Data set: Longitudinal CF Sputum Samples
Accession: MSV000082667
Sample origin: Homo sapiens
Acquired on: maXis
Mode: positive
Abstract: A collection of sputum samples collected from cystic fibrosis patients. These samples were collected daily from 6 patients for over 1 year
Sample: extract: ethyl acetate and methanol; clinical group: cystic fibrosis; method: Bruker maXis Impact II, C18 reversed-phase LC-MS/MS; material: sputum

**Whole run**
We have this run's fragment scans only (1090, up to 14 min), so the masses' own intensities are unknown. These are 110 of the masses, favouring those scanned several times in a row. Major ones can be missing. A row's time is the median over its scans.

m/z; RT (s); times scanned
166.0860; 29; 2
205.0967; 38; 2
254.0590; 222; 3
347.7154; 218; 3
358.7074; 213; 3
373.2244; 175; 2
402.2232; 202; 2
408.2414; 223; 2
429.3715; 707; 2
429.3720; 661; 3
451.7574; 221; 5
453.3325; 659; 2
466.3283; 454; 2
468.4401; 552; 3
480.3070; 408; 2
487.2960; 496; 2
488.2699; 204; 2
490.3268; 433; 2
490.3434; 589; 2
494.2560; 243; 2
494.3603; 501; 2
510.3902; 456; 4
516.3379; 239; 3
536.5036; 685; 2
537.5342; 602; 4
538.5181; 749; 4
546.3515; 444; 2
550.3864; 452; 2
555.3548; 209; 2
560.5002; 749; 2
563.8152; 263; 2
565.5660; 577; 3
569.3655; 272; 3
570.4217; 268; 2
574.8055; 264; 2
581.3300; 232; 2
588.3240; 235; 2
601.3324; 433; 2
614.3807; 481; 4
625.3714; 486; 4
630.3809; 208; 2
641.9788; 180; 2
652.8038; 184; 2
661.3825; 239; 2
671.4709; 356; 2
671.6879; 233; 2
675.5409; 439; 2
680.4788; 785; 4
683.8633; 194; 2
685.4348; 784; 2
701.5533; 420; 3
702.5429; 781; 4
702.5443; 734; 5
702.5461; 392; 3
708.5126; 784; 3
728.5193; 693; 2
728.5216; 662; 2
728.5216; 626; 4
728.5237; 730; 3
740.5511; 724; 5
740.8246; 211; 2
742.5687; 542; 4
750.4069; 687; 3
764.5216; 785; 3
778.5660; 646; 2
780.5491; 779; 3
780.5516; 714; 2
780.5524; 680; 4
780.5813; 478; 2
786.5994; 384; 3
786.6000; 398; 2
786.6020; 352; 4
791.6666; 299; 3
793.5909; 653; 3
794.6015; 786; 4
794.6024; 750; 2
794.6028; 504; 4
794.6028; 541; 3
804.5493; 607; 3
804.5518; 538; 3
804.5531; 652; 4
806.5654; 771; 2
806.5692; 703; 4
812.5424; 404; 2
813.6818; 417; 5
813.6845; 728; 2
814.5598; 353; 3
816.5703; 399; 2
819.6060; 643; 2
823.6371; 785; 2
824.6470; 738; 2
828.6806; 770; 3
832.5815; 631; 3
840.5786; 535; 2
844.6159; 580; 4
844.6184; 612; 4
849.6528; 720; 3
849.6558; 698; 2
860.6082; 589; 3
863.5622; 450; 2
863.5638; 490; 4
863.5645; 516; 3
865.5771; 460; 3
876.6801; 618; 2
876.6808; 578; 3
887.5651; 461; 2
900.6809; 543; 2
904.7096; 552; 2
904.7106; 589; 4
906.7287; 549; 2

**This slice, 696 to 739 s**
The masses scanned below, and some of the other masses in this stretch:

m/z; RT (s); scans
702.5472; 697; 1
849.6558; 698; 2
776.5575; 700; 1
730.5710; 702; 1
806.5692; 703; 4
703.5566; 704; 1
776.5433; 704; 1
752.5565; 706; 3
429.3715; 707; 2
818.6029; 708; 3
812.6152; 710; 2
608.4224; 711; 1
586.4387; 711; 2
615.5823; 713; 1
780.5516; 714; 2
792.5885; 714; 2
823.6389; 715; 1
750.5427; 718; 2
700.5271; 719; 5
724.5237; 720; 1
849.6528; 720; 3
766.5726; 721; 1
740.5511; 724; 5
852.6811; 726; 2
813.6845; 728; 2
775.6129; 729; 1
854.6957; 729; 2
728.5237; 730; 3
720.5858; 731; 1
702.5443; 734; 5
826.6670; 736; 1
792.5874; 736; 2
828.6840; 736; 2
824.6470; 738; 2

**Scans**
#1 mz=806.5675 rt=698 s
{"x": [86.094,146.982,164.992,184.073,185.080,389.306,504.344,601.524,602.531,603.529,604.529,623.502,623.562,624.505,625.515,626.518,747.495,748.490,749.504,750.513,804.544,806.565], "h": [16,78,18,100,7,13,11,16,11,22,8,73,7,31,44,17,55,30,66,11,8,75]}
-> Mass differences fit C3H9N to 747.495. A weak lead: PC 38:6, C46H80NO8P, [M+H]+.

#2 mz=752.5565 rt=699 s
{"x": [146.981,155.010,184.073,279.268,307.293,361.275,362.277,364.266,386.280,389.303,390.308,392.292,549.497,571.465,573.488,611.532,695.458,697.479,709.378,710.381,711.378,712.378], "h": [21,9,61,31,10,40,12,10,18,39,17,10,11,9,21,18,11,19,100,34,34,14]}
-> Fragment formulas: 573.488 C37H65O4+, 389.303 C25H41O3+, 279.268 C19H35O+. The ion is C43H79NO7P+.

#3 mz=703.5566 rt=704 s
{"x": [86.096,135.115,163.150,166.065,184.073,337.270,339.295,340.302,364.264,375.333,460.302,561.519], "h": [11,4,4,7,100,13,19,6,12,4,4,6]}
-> Fragments with one fitting formula: 166.065 C12H8N+, 86.096 C5H12N+.

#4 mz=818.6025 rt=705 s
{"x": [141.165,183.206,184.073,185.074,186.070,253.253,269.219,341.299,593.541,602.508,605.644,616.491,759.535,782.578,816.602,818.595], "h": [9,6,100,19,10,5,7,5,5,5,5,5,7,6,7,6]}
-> A weak lead: PC O-40:7, C48H84NO7P, [M+H]+. A better scan would help confirm this.

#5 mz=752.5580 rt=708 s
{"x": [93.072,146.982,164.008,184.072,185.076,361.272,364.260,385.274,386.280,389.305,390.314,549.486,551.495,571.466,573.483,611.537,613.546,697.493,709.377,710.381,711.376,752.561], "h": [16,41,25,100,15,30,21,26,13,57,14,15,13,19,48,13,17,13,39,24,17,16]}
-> Mass differences fit C2H8NO4P to 611.537. Peaks explained: 389.305 C25H41O3+, 364.260 C18H39NO4P+, 361.272 C23H37O3+. Ion formula probably C43H79NO7P+. Likely class: Glycerophospholipids.

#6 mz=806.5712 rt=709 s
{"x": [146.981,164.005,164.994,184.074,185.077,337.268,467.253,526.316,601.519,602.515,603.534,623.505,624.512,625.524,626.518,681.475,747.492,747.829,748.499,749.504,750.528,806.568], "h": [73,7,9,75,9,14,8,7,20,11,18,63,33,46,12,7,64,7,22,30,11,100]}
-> Likely formula C46H80NO8P ([M+H]+, ion C46H81NO8P+). Likely class: Glycerophospholipids. A better scan would help confirm this.

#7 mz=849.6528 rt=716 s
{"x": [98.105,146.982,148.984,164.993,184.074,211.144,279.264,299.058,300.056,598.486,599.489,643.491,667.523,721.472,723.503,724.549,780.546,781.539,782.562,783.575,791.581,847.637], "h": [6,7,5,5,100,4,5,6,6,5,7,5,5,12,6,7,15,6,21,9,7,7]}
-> Likely the lipid PC O-42:6 (C50H90NO7P, [M+H]+). The selected precursor is its M+1 isotope peak.

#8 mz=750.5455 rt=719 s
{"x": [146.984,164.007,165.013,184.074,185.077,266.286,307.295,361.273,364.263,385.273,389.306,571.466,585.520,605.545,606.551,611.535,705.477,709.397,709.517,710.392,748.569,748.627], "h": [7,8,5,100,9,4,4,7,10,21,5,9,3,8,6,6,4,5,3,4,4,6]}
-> [M+H]+ of C40H80NO7PS; a weak lead is palmitoyl monothiophosphatidylcholine, CCCCCCCCCCCCCCCC(=O)OCC(COP(=O)([O-])OCC[N+](C)(C)C)SC(=O)CCCCCCCCCCCCCCC or something close to it.
Candidates, with the chance of each: palmitoyl monothiophosphatidylcholine, CCCCCCCCCCCCCCCC(=O)OCC(COP(=O)([O-])OCC[N+](C)(C)C)SC(=O)CCCCCCCCCCCCCCC as [M+H]+, p=0.42 | palmitoyl monothiophosphatidylcholine, CCCCCCCCCCCCCCCC(=O)OCC(COP(=O)(O)OCC[N+](C)(C)C)SC(=O)CCCCCCCCCCCCCCC as [M]+, p=0.15 | none of these, p=0.43

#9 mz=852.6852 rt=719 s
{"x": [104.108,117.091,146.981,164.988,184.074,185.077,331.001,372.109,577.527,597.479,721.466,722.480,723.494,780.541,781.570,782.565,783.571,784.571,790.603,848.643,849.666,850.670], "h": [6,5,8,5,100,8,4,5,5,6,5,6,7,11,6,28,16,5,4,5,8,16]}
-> A weak lead: PC O-42:4, C50H94NO7P, [M+H]+.

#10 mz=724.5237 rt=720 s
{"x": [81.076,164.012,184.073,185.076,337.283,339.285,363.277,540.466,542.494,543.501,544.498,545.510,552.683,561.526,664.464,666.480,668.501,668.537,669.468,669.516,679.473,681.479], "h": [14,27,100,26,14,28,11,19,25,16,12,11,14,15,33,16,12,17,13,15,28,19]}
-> Likely formula C41H74NO7P ([M+H]+, ion C41H75NO7P+). Likely class: Glycerophospholipids. A better scan would help confirm this.

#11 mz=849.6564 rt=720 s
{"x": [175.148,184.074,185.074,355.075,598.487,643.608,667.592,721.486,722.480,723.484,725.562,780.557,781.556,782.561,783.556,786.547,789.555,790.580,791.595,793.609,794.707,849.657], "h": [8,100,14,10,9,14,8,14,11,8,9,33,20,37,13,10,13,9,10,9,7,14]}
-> Ion formula probably C50H91NO7P+. The selected precursor is its M+1 isotope peak.

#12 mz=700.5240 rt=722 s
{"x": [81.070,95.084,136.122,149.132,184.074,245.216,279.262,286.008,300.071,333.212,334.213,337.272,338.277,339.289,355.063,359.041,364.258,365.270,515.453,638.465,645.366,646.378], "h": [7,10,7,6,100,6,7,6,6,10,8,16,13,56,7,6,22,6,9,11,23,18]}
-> Ion formula probably C37H76NNaO7P+.

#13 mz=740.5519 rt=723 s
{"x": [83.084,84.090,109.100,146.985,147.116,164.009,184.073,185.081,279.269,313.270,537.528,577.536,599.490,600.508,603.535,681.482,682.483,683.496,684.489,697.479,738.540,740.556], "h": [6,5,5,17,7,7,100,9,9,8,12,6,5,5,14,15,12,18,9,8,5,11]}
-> Ion formula probably C40H80NNaO7P+. A better scan would help confirm this.

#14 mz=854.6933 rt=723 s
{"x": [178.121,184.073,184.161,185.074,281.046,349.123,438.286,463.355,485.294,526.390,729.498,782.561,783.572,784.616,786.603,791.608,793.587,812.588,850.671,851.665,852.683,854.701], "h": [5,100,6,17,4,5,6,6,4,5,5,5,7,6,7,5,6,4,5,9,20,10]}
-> Likely the lipid PC O-42:4 (C50H94NO7P, [M+H]+). The selected precursor is its M+2 isotope peak.

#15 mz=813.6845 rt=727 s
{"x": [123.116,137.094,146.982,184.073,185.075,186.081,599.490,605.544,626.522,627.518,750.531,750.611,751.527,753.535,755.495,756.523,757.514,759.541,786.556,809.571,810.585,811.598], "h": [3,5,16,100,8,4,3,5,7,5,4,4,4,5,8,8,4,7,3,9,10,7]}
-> Fragment formulas: 750.611 C45H85NO5P+, 626.522 C37H73NO4P+. Likely the lipid SM 42:2;O2 (C47H93N2O6P, [M+H]+).

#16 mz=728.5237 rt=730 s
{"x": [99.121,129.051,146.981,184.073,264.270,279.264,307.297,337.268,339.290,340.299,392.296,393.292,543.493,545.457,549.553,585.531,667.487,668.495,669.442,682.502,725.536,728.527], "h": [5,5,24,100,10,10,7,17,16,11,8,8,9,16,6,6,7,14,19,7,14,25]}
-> A weak lead: PC 32:3, C40H74NO8P, [M+H]+. A better scan would help confirm this.

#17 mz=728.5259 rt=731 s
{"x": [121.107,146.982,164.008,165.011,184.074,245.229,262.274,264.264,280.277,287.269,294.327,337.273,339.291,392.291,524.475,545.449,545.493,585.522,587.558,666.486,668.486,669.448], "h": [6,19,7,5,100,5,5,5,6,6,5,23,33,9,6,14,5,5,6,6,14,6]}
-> Assigned product ions: 669.448 C37H66O8P+, 392.291 C20H43NO4P+, 337.273 C21H37O3+. Likely formula C40H74NO8P ([M+H]+, ion C40H75NO8P+). Likely class: Glycerophospholipids.

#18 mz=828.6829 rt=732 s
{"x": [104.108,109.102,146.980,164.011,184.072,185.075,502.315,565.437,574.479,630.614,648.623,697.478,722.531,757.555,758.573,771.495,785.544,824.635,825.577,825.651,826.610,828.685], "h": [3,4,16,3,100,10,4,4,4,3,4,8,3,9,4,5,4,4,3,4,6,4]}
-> Ion formula probably C48H95NO7P+. Likely class: Glycerophospholipids.

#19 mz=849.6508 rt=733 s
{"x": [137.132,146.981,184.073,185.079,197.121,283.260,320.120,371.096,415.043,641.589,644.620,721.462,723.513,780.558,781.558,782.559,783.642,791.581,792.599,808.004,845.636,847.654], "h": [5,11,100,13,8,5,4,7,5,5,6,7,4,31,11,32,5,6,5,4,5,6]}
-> Likely the lipid PC O-42:6 (C50H90NO7P, [M+H]+). The selected precursor is its M+1 isotope peak.

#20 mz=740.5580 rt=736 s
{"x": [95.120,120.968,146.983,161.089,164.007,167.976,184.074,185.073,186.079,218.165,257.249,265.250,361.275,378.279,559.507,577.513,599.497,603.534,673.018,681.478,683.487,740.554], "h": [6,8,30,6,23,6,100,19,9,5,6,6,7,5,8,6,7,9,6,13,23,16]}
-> The ion is C42H79NO7P+.

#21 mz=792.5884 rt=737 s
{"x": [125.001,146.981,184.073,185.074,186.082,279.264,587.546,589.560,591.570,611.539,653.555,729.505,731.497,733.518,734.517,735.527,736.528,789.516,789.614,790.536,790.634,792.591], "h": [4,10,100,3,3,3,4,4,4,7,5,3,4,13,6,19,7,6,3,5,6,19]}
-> Assigned ions: 735.527 C43H76O7P+, 611.539 C41H71O3+, 591.570 C39H75O3+. Likely the lipid PC O-38:6 (C46H82NO7P, [M+H]+).

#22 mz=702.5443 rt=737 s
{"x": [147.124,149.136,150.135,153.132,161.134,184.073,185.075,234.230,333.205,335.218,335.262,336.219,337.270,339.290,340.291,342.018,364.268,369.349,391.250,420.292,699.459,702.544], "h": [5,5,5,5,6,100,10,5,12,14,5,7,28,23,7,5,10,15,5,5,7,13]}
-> Ion formula probably C39H77NO7P+. Likely class: Glycerophospholipids.

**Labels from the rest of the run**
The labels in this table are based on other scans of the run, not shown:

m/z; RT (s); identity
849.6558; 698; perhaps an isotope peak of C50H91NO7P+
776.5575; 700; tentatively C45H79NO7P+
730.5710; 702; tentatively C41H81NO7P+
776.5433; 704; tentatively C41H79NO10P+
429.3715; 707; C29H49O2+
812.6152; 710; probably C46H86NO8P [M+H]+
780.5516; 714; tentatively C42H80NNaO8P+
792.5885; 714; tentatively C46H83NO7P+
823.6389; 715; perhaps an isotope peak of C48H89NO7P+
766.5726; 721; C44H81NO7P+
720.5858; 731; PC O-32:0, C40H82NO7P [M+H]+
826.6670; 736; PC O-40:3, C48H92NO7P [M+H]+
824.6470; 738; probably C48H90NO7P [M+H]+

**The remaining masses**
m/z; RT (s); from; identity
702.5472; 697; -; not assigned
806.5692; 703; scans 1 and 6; tentatively PC 38:6, C46H80NO8P [M+H]+
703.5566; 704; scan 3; not assigned
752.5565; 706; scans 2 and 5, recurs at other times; probably C43H79NO7P+ (perhaps background, or a peak's tail)
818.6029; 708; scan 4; tentatively PC O-40:7, C48H84NO7P [M+H]+
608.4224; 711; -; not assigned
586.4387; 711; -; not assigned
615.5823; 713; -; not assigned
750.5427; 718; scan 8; tentatively palmitoyl monothiophosphatidylcholine or an isomer, C40H80NO7PS [M+H]+
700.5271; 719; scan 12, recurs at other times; tentatively C37H76NNaO7P+ (perhaps background, or a peak's tail)
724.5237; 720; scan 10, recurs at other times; probably C41H74NO7P [M+H]+ (perhaps background, or a peak's tail)
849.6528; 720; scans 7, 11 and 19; perhaps an isotope peak of C50H91NO7P+
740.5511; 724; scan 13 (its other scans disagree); tentatively C40H80NNaO7P+
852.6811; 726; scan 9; tentatively PC O-42:4, C50H94NO7P [M+H]+
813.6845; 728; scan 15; likely SM 42:2;O2, C47H93N2O6P [M+H]+
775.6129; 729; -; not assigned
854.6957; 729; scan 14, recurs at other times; perhaps an isotope peak of C50H95NO7P+ (perhaps background, or a peak's tail)
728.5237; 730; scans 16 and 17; tentatively PC 32:3, C40H74NO8P [M+H]+
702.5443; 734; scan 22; tentatively C39H77NO7P+
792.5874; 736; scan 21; likely PC O-38:6, C46H82NO7P [M+H]+
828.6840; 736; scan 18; tentatively C48H95NO7P+